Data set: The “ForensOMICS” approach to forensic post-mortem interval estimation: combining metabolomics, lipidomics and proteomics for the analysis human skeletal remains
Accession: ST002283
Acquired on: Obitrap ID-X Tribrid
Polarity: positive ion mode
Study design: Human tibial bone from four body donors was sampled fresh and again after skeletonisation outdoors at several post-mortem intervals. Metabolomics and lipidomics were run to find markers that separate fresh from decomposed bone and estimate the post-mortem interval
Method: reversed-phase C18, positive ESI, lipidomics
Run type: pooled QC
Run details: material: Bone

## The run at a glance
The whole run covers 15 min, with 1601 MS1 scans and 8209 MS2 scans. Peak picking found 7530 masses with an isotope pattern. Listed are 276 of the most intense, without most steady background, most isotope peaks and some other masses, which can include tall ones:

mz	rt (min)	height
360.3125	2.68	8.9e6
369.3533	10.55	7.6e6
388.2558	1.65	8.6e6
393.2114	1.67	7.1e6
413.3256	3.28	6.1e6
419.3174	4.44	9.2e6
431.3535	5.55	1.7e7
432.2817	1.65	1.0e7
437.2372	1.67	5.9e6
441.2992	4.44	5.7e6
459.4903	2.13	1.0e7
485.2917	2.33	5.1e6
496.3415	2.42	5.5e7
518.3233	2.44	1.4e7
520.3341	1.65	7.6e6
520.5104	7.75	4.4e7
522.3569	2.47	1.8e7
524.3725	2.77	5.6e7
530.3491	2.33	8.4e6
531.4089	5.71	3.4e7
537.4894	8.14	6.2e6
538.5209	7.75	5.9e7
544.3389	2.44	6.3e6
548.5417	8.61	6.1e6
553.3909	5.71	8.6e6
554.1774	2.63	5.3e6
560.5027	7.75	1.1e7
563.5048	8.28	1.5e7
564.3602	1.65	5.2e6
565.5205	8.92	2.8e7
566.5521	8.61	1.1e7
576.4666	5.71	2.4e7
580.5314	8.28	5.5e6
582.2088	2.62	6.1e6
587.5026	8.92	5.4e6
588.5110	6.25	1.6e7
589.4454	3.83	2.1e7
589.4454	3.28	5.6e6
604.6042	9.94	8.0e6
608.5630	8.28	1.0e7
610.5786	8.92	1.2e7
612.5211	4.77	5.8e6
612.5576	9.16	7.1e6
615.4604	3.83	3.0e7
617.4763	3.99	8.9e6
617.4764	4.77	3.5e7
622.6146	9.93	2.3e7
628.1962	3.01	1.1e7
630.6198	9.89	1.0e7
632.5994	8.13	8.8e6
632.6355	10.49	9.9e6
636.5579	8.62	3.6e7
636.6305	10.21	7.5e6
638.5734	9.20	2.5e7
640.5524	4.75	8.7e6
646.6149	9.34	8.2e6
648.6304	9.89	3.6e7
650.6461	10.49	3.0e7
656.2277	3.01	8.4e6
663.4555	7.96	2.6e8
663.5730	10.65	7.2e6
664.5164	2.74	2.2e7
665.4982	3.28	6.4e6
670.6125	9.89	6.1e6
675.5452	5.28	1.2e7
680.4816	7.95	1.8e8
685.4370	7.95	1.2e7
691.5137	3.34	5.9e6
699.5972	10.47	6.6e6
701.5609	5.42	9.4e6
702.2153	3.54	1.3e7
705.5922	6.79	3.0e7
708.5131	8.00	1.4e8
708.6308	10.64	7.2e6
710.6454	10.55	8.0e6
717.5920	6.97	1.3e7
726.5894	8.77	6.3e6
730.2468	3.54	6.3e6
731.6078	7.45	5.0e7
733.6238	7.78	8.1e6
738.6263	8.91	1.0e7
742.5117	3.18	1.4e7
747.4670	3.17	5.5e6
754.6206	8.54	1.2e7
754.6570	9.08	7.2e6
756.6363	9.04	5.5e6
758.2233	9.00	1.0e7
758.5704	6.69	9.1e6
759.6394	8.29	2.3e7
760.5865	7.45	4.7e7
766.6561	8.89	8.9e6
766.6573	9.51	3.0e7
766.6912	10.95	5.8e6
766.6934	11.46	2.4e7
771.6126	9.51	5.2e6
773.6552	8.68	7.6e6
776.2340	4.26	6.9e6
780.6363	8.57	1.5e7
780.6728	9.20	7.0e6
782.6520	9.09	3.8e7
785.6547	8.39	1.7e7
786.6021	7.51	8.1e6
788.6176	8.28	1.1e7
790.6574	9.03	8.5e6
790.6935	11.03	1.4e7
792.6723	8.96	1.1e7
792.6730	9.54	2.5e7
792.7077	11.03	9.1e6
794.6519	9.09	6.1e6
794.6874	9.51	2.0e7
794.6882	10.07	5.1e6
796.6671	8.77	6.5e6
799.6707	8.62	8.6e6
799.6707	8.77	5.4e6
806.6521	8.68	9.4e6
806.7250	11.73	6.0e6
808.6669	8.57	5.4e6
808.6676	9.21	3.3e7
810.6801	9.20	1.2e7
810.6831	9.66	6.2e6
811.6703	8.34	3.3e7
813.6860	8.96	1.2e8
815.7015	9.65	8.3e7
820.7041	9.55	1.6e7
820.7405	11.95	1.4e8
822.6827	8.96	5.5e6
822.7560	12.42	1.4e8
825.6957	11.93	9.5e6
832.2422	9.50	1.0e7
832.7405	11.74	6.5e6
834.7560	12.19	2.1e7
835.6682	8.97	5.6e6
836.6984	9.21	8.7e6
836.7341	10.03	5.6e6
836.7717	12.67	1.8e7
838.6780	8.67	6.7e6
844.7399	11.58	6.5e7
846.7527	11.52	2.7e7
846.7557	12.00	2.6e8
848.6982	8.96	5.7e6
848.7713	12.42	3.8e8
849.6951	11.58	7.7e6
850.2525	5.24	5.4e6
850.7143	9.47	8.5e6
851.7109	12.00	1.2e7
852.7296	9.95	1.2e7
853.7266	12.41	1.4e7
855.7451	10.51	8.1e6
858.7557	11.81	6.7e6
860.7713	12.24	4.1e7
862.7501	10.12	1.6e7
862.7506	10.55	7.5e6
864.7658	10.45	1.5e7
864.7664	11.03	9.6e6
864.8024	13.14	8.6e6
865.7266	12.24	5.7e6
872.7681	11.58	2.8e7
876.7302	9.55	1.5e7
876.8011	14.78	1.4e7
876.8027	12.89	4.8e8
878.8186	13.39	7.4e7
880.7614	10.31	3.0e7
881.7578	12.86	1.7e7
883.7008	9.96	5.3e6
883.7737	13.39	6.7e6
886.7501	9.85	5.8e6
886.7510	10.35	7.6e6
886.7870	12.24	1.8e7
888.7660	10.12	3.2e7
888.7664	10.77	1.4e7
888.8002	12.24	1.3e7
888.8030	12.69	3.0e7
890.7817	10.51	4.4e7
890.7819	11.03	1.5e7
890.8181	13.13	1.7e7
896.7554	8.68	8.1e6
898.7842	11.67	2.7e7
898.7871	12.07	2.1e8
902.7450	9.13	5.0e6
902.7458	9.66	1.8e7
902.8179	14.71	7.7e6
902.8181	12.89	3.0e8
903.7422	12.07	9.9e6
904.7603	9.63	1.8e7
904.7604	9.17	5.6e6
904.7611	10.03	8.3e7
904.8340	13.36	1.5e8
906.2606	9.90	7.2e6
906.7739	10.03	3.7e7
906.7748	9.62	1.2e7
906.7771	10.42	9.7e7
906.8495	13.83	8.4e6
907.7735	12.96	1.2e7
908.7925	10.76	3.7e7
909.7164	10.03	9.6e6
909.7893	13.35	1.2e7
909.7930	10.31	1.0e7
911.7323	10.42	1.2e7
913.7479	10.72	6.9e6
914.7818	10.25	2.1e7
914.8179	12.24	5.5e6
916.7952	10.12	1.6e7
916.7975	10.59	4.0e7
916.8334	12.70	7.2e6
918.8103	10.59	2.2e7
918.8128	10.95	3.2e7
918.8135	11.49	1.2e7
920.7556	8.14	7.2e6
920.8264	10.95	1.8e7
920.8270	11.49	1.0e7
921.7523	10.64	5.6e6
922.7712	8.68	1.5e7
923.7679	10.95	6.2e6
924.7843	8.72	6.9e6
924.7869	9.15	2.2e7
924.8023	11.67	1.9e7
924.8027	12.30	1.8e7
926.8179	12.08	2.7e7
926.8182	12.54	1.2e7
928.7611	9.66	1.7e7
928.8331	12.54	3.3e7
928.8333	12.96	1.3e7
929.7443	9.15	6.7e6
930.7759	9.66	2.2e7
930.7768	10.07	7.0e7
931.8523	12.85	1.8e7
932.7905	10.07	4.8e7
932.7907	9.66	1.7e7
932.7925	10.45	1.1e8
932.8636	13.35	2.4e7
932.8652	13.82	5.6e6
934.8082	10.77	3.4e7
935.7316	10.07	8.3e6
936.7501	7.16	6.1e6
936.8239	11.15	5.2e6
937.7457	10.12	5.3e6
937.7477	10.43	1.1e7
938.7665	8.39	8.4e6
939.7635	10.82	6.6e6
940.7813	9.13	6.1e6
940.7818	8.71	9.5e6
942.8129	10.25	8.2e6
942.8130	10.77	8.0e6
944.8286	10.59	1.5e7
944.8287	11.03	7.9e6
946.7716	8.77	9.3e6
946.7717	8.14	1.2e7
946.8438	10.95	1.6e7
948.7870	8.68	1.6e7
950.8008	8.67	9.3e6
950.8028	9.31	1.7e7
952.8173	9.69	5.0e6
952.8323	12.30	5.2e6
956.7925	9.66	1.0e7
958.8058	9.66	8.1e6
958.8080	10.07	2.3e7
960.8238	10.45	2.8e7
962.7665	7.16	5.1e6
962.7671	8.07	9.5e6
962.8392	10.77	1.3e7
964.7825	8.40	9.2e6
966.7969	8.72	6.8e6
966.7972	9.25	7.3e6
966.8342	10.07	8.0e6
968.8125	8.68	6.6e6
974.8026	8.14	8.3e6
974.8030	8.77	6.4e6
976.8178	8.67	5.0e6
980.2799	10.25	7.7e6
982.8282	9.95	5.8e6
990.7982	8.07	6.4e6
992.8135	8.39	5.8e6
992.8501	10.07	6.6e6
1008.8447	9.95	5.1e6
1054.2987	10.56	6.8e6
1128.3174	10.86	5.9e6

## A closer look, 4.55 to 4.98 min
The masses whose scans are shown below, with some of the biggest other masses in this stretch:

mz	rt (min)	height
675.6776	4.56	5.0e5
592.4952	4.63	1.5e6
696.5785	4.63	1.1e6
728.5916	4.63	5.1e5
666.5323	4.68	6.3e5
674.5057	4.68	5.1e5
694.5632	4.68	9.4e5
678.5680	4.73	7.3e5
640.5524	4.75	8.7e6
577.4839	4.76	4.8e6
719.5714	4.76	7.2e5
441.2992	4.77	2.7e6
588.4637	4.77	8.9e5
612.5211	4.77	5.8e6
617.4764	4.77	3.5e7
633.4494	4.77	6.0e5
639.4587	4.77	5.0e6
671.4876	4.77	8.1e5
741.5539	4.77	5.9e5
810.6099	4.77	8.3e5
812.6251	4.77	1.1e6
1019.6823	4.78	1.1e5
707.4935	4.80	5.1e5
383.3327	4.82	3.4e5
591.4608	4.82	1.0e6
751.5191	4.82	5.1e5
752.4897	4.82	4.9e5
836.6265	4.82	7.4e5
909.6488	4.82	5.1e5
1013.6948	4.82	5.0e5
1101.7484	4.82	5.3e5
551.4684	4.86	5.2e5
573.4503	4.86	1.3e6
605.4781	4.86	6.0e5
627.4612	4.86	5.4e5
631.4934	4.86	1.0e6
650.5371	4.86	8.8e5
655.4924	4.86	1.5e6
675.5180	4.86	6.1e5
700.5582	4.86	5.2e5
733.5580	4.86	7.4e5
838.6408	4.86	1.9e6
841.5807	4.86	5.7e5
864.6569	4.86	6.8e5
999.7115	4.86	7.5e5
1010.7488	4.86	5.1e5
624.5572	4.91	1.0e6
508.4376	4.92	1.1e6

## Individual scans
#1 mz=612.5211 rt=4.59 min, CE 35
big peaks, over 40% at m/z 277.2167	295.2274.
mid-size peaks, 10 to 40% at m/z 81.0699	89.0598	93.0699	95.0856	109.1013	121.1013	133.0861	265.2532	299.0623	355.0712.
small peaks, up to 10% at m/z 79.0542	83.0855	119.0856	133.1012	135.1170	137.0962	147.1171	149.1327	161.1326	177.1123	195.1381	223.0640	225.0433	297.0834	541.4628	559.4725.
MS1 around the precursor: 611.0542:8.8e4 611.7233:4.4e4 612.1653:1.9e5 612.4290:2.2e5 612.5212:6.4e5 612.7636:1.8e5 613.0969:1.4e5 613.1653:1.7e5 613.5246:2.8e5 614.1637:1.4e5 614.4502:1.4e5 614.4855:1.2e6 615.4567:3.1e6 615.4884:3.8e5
Ion formula probably C36H70NO6+. Estimated probability 0.69. The spectrum may be mixed.
Peak assignments:
79.0542 C6H7+
81.0699 C6H9+
83.0855 C6H11+
93.0699 C7H9+
95.0856 C7H11+
109.1013 C8H13+
119.0856 C9H11+
121.1013 C9H13+
135.1170 C10H15+
137.0962 C9H13O+
147.1171 C11H15+
149.1327 C11H17+
161.1326 C12H17+
195.1381 C12H19O2+
265.2532 C18H33O+
277.2167 C18H29O2+
295.2274 C18H31O3+
541.4628 C36H61O3+
559.4725 C36H63O4+ (2 H2O + NH3 lost)

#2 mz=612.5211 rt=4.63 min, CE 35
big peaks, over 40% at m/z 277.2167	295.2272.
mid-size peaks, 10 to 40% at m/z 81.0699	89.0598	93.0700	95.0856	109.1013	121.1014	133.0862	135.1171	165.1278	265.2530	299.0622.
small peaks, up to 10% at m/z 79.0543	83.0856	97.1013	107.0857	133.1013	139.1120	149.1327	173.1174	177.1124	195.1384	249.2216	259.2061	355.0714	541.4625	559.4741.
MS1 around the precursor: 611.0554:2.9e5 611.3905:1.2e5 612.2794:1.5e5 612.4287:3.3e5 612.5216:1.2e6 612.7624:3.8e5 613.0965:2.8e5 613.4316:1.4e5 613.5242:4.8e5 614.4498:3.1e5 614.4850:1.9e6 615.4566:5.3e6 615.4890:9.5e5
Likely formula C36H66O6 ([M+NH4]+, ion C36H70NO6+). Estimated probability 0.86.
Peak assignments:
79.0543 C6H7+
81.0699 C6H9+
83.0856 C6H11+
93.0700 C7H9+
95.0856 C7H11+
97.1013 C7H13+
107.0857 C8H11+
109.1013 C8H13+
121.1014 C9H13+
135.1171 C10H15+
139.1120 C9H15O+
149.1327 C11H17+
165.1278 C11H17O+
173.1174 C9H17O3+
195.1384 C12H19O2+
249.2216 C17H29O+
259.2061 C18H27O+
265.2530 C18H33O+
277.2167 C18H29O2+
295.2272 C18H31O3+
541.4625 C36H61O3+
559.4741 C36H63O4+ (2 H2O + NH3 lost)

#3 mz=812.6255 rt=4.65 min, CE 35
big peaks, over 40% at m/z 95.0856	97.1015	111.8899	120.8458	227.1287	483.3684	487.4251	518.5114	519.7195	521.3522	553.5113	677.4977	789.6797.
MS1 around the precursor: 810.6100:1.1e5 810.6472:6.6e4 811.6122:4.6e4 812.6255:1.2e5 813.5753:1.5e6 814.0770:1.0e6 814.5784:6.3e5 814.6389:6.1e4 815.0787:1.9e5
Ion formula probably C46H86NO10+. A better scan would help confirm this.

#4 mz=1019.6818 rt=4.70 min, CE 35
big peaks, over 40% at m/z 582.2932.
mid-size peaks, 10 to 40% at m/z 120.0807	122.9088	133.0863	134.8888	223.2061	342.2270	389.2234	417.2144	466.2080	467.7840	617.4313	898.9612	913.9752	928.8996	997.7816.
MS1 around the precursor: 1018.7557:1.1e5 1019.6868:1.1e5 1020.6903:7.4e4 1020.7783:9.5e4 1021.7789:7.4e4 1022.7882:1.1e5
By mass alone: 120.0807 C8H10N+.

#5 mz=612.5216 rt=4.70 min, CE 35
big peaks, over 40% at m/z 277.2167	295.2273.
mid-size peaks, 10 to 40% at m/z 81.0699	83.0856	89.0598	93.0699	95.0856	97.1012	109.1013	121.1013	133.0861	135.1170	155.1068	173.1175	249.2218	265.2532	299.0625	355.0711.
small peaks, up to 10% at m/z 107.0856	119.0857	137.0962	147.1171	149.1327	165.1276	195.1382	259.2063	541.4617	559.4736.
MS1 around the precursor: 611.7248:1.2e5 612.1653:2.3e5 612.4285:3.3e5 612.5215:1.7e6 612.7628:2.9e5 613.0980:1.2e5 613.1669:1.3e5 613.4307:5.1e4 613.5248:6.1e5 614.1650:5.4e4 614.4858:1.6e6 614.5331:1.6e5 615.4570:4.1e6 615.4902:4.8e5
Likely formula C36H66O6 ([M+NH4]+, ion C36H70NO6+). Estimated probability 0.86.
Peak assignments:
81.0699 C6H9+
83.0856 C6H11+
93.0699 C7H9+
95.0856 C7H11+
97.1012 C7H13+
107.0856 C8H11+
109.1013 C8H13+
119.0857 C9H11+
121.1013 C9H13+
135.1170 C10H15+
137.0962 C9H13O+
147.1171 C11H15+
149.1327 C11H17+
155.1068 C9H15O2+
165.1276 C11H17O+
173.1175 C9H17O3+
195.1382 C12H19O2+
249.2218 C17H29O+
259.2063 C18H27O+
265.2532 C18H33O+
277.2167 C18H29O2+
295.2273 C18H31O3+
541.4617 C36H61O3+
559.4736 C36H63O4+ (2 H2O + NH3 lost)

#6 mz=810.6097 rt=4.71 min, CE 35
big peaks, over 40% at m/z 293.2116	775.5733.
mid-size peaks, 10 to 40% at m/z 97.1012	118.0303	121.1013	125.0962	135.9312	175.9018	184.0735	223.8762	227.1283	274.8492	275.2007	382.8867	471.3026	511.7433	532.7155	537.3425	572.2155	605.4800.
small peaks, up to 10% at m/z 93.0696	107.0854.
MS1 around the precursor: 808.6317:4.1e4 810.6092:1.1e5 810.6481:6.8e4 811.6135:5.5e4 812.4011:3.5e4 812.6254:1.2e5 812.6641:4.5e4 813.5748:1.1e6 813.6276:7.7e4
Mass differences fit H2O + NH3 to 775.5733. By mass alone: 125.0962 C8H13O+, 121.1013 C9H13+, 107.0854 C8H11+, 97.1012 C7H13+, 93.0696 C7H9+.

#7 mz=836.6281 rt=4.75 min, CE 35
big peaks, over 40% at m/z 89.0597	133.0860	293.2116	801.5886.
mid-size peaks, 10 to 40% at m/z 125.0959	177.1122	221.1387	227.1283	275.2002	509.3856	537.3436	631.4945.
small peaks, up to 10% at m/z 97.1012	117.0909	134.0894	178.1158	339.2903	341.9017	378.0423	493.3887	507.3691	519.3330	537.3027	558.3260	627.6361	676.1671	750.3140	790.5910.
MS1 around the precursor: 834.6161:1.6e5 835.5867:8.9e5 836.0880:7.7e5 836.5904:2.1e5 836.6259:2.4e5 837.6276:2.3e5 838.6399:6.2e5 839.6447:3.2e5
Mass differences fit H2O + NH3 to 801.5886. By mass alone: 125.0959 C8H13O+, 117.0909 C6H13O2+, 97.1012 C7H13+, 89.0597 C4H9O2+. The spectrum may be mixed.

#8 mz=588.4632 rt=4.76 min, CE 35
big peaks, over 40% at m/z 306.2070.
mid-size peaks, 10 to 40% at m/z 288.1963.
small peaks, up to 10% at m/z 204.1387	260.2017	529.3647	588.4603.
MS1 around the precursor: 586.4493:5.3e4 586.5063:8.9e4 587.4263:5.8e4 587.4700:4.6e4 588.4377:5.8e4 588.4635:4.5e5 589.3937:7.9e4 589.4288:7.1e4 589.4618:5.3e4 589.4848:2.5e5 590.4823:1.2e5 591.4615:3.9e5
Ion formula probably C36H62NO5+. Estimated probability 0.66.
Peak assignments:
288.1963 C18H26NO2+
306.2070 C18H28NO3+
588.4603 C36H62NO5+ (precursor)

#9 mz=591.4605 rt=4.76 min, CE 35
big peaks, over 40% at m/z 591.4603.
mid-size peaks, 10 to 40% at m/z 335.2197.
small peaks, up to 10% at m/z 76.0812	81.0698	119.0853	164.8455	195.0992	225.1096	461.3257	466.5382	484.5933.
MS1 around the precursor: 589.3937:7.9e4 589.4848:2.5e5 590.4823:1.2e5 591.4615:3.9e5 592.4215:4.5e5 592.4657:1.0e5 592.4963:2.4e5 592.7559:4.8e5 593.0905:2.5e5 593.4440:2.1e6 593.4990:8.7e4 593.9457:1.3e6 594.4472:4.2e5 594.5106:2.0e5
Ion formula probably C34H64NaO6+. Estimated probability 0.50.
Peak assignments:
81.0698 C6H9+
119.0853 C9H11+
195.0992 C9H16NaO3+
225.1096 C10H18NaO4+
335.2197 C18H32NaO4+
461.3257 C26H46NaO5+
591.4603 C34H64NaO6+ (precursor)

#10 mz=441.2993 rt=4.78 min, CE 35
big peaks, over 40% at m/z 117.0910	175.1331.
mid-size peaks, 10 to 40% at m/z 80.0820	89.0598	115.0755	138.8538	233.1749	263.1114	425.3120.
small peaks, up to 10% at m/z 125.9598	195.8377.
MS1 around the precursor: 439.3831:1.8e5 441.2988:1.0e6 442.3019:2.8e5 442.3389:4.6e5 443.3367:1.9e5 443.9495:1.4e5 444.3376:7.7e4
Likely formula C26H42O4 ([M+Na]+, ion C26H42NaO4+). Estimated probability 0.72. Class: Benzene and substituted derivatives. A better scan would help confirm this.
Possible structures for C26H42O4 [M+Na]+ (probability):
Diisononyl phthalate, CC(C)CCCCCCOC(=O)c1ccccc1C(=O)OCCCCCCC(C)C: 0.23
bis(2,5-dimethylheptyl) benzene-1,2-dicarboxylate, CCC(C)CCC(C)COC(=O)c1ccccc1C(=O)OCC(C)CCC(C)CC: 0.03
bis(2-methyloctyl) benzene-1,2-dicarboxylate, CCCCCCC(C)COC(=O)c1ccccc1C(=O)OCC(C)CCCCCC: 0.03
other: 0.71
Peak assignments:
115.0755 C6H11O2+
117.0910 C6H13O2+
175.1331 C9H19O3+
233.1749 C12H25O4+

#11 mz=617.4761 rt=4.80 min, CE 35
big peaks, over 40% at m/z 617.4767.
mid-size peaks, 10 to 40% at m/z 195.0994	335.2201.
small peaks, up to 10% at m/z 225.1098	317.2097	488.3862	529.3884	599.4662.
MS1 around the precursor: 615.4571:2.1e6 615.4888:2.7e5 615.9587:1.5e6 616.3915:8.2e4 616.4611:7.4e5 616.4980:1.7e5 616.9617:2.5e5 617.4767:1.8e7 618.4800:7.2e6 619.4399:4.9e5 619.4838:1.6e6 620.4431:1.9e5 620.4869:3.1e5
Appears at about the same time as scan 2, and together they fit one molecule, C36H66O6, as [M+NH4]+ there and [M+Na]+ here. So this ion is probably C36H66NaO6+.
Peak assignments:
195.0994 C9H16NaO3+
225.1098 C10H18NaO4+
335.2201 C18H32NaO4+
529.3884 C31H54NaO5+ (C5H12O lost)
617.4767 C36H66NaO6+ (precursor)

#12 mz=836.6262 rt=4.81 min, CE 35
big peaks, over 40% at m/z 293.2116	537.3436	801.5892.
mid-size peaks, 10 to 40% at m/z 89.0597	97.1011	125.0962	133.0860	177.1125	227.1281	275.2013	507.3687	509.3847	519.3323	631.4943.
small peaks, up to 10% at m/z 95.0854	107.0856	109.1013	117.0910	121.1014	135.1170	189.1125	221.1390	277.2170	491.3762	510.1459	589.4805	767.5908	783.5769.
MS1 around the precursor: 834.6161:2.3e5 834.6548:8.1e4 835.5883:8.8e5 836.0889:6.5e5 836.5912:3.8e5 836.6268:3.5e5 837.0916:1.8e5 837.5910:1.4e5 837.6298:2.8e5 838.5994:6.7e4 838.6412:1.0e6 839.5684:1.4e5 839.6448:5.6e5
Mass differences fit H2O + NH3 to 801.5892. By mass alone: 135.1170 C10H15+, 125.0962 C8H13O+, 117.0910 C6H13O2+, 109.1013 C8H13+, 107.0856 C8H11+, 97.1011 C7H13+, 95.0854 C7H11+, 89.0597 C4H9O2+. The spectrum may be mixed.

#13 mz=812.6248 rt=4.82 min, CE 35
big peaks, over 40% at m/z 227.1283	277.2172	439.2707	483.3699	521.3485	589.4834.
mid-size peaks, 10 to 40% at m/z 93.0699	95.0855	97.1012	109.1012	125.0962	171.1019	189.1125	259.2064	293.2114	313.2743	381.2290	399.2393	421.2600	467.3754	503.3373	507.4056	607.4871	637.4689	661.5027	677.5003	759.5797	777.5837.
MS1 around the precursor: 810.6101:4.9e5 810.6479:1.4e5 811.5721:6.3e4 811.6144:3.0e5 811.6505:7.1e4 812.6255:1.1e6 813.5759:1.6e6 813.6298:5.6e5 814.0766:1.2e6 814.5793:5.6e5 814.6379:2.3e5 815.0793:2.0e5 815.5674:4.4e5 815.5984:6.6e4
Likely formula C46H82O10 ([M+NH4]+, ion C46H86NO10+). Estimated probability 0.82.
Peak assignments:
93.0699 C7H9+
95.0855 C7H11+
97.1012 C7H13+
109.1012 C8H13+
125.0962 C8H13O+
171.1019 C9H15O3+
189.1125 C9H17O4+
227.1283 C12H19O4+
259.2064 C18H27O+
277.2172 C18H29O2+
293.2114 C18H29O3+
313.2743 C19H37O3+
381.2290 C21H33O6+
399.2393 C21H35O7+
421.2600 C24H37O6+
439.2707 C24H39O7+
467.3754 C28H51O5+
483.3699 C28H51O6+
507.4056 C31H55O5+
589.4834 C37H65O5+
637.4689 C37H65O8+
759.5797 C46H79O8+ (2 H2O + NH3 lost)

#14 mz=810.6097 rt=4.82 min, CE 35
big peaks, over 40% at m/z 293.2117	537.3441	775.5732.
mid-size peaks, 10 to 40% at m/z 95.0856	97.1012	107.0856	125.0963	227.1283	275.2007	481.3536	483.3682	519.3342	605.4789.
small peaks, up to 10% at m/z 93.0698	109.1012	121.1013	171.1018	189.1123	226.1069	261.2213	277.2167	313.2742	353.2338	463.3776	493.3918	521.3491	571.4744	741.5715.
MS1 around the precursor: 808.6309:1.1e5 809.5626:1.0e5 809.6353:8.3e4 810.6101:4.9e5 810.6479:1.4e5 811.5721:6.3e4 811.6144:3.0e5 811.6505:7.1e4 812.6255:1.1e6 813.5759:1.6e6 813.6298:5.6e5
Mass differences fit H2O + NH3 to 775.5732. By mass alone: 171.1018 C9H15O3+, 125.0963 C8H13O+, 121.1013 C9H13+, 109.1012 C8H13+, 107.0856 C8H11+, 97.1012 C7H13+, 95.0856 C7H11+, 93.0698 C7H9+.

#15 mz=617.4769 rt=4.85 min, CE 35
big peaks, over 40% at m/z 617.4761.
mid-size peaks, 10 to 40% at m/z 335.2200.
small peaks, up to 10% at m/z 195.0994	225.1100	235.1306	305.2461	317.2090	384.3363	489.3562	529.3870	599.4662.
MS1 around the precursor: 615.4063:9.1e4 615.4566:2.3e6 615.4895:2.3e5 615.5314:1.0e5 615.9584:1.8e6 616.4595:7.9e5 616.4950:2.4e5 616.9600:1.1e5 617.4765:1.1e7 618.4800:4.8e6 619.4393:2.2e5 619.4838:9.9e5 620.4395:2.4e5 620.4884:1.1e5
This mass peaks at the same time as that of scan 2, and the two masses fit one molecule, C36H66O6, as [M+NH4]+ there and [M+Na]+ here. So this ion is probably C36H66NaO6+.
Peak assignments:
195.0994 C9H16NaO3+
225.1100 C10H18NaO4+
235.1306 C12H20NaO3+
305.2461 C18H34NaO2+
317.2090 C18H30NaO3+
335.2200 C18H32NaO4+
489.3562 C28H50NaO5+
599.4662 C36H64NaO5+ (H2O lost)
617.4761 C36H66NaO6+ (precursor)

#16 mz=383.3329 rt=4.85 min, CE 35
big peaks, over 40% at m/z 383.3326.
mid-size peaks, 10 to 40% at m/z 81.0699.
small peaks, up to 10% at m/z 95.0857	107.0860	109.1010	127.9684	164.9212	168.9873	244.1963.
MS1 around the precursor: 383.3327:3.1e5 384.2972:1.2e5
[M+H]+ of C27H42O; a weak lead is 3,5-cholestadien-7-one, CC(C)CCCC(C)C1CCC2C3C(=O)C=C4C=CCCC4(C)C3CCC12C or something close to it. Estimated probability 0.50. Class: Steroids and steroid derivatives. A better scan would help confirm this.
Possible structures for C27H42O [M+H]+ (probability):
3,5-cholestadien-7-one, CC(C)CCCC(C)C1CCC2C3C(=O)C=C4C=CCCC4(C)C3CCC12C: 0.37
CC(C)CCCC(C)C1CCC2C3=CC=C4CC(=O)CCC4(C)C3CCC21C: 0.18
CC(C)CCCC(C)C1CCC2C3=CC(=O)C4CC=CCC4(C)C3CCC21C: 0.06
other: 0.39
Peak assignments:
81.0699 C6H9+
95.0857 C7H11+
107.0860 C8H11+
109.1010 C8H13+
383.3326 C27H43O+ (precursor)

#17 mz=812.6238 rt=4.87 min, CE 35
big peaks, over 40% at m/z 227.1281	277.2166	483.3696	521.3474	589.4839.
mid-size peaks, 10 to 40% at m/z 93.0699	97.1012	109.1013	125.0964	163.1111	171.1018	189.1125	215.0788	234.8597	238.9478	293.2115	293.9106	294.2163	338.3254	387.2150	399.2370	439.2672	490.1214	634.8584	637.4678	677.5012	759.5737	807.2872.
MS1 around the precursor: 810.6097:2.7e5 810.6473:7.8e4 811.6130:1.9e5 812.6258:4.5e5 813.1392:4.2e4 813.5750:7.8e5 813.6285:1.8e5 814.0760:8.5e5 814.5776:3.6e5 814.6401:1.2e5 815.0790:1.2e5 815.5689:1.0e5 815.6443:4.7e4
Likely formula C46H82O10 ([M+NH4]+, ion C46H86NO10+). A better scan would help confirm this. Estimated probability 0.77.
Peak assignments:
93.0699 C7H9+
97.1012 C7H13+
109.1013 C8H13+
125.0964 C8H13O+
163.1111 C11H15O+
171.1018 C9H15O3+
189.1125 C9H17O4+
215.0788 C9H13NO5+•
227.1281 C12H19O4+
277.2166 C18H29O2+
293.2115 C18H29O3+
399.2370 C21H35O7+
483.3696 C28H51O6+
589.4839 C37H65O5+
637.4678 C37H65O8+

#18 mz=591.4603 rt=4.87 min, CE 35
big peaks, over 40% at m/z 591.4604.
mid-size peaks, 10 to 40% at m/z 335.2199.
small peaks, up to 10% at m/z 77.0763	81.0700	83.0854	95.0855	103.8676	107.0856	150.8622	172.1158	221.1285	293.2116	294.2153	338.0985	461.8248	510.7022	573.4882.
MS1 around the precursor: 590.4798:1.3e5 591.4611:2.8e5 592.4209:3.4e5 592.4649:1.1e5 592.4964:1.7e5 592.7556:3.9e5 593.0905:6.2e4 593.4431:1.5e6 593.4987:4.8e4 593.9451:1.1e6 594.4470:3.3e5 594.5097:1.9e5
By mass alone: 107.0856 C8H11+, 95.0855 C7H11+, 83.0854 C6H11+, 81.0700 C6H9+.

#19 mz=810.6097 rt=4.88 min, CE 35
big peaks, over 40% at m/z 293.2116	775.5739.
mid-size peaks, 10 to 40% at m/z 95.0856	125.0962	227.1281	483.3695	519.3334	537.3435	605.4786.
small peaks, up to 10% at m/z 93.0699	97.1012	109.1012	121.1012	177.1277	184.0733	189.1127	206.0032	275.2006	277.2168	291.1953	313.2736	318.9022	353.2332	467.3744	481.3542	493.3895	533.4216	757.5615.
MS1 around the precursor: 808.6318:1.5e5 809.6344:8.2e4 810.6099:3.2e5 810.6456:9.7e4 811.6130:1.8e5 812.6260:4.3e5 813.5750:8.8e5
Mass differences fit H2O + NH3 to 775.5739. By mass alone: 125.0962 C8H13O+, 121.1012 C9H13+, 109.1012 C8H13+, 97.1012 C7H13+, 95.0856 C7H11+, 93.0699 C7H9+.

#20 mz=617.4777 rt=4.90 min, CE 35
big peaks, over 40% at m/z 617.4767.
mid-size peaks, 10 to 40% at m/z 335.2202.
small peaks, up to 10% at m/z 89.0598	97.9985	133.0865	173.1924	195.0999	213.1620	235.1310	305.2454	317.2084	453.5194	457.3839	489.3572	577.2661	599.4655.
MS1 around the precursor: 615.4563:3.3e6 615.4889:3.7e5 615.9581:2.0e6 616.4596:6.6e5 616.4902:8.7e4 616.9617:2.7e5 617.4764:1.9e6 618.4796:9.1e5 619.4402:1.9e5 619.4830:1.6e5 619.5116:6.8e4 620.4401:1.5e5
This mass peaks at the same time as that of scan 2, and the two masses fit one molecule, C36H66O6, as [M+NH4]+ there and [M+Na]+ here. So this ion is probably C36H66NaO6+.
Peak assignments:
195.0999 C9H16NaO3+
235.1310 C12H20NaO3+
305.2454 C18H34NaO2+
317.2084 C18H30NaO3+
335.2202 C18H32NaO4+
489.3572 C28H50NaO5+
599.4655 C36H64NaO5+ (H2O lost)
617.4767 C36H66NaO6+ (precursor)

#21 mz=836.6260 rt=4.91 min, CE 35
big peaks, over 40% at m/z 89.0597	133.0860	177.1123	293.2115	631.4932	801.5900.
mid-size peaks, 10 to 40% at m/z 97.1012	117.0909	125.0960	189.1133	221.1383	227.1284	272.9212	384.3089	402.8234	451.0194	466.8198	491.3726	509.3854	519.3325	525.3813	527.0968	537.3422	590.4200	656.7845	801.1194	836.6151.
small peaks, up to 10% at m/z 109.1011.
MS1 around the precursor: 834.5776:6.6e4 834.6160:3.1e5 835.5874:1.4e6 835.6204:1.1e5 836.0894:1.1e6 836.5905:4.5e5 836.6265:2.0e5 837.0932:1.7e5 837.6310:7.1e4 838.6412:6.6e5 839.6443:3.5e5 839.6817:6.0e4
Mass differences fit H2O + NH3 to 801.5900. By mass alone: 125.0960 C8H13O+, 117.0909 C6H13O2+, 109.1011 C8H13+, 97.1012 C7H13+, 89.0597 C4H9O2+. The spectrum may be mixed.

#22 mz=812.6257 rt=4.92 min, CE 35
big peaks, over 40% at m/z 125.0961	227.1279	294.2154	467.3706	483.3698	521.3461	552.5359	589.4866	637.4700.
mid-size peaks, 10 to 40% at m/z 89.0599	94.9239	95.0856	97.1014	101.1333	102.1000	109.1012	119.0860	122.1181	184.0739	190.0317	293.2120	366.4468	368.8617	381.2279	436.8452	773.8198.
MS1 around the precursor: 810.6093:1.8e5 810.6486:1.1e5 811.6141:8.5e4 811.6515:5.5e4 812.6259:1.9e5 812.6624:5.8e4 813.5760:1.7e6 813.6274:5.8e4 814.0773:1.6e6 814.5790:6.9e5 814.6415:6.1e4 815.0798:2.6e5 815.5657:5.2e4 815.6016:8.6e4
By mass alone: 125.0961 C8H13O+, 119.0860 C9H11+, 109.1012 C8H13+, 97.1014 C7H13+, 95.0856 C7H11+, 89.0599 C4H9O2+.

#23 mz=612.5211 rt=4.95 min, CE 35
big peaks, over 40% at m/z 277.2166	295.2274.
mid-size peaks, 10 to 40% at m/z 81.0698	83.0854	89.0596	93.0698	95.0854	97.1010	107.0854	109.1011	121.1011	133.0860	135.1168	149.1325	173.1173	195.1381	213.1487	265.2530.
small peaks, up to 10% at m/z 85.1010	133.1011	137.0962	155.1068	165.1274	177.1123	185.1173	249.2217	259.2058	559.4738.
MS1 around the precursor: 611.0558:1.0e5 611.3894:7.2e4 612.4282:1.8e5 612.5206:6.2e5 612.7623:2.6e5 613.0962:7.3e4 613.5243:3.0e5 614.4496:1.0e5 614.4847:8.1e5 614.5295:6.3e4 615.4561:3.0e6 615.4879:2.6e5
Ion formula probably C36H70NO6+. Estimated probability 0.68.
Peak assignments:
81.0698 C6H9+
83.0854 C6H11+
85.1010 C6H13+
93.0698 C7H9+
95.0854 C7H11+
97.1010 C7H13+
107.0854 C8H11+
109.1011 C8H13+
121.1011 C9H13+
135.1168 C10H15+
137.0962 C9H13O+
149.1325 C11H17+
155.1068 C9H15O2+
165.1274 C11H17O+
173.1173 C9H17O3+
185.1173 C10H17O3+
195.1381 C12H19O2+
213.1487 C12H21O3+
249.2217 C17H29O+
259.2058 C18H27O+
265.2530 C18H33O+
277.2166 C18H29O2+
295.2274 C18H31O3+
559.4738 C36H63O4+ (2 H2O + NH3 lost)

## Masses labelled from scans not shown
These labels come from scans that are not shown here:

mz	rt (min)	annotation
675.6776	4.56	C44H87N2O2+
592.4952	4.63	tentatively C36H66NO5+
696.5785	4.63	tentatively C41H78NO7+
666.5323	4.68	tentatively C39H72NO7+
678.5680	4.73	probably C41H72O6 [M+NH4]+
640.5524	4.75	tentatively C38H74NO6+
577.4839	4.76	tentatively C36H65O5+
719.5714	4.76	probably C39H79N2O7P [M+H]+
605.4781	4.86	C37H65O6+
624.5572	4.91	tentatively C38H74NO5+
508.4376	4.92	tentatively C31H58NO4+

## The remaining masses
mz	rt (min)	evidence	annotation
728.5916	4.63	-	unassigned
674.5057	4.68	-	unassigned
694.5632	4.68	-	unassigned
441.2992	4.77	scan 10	probably C26H42O4 [M+Na]+
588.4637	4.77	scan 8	tentatively C36H62NO5+
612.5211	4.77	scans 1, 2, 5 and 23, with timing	probably [M+NH4]+ of the molecule that gives 617.4764 (C36H66O6)
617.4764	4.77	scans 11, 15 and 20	probably C36H66O6 [M+Na]+
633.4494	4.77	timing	probably [M+K]+ of the molecule that gives 617.4764 (C36H66O6)
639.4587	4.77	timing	probably [M+2Na-H]+ of the molecule that gives 617.4764 (C36H66O6)
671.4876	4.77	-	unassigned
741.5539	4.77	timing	probably [M+Na]+ of the molecule that gives 719.5714 (C39H79N2O7P)
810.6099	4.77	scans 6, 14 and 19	unassigned
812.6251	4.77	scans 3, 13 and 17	probably C46H82O10 [M+NH4]+
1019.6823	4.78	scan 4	unassigned
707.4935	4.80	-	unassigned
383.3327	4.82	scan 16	tentatively 3,5-cholestadien-7-one or an isomer, C27H42O [M+H]+
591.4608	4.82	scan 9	tentatively C34H64NaO6+
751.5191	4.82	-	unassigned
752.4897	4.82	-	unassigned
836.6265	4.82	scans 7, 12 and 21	unassigned
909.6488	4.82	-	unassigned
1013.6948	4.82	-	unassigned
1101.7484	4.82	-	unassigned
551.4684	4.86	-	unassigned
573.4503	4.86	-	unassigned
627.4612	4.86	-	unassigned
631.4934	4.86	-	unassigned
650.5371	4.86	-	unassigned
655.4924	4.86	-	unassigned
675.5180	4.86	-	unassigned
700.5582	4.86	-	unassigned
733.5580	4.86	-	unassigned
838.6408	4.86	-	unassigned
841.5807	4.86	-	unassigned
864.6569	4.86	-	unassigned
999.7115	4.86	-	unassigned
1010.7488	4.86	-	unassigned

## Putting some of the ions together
- At 4.76 min, 2 masses probably come from one molecule, C39H79N2O7P: 719.5714 [M+H]+ and 741.5539 [M+Na]+.
- At 4.77 min, 4 masses probably come from one molecule, C36H66O6: 617.4764 [M+Na]+, 612.5211 [M+NH4]+, 633.4494 [M+K]+ and 639.4587 [M+2Na-H]+.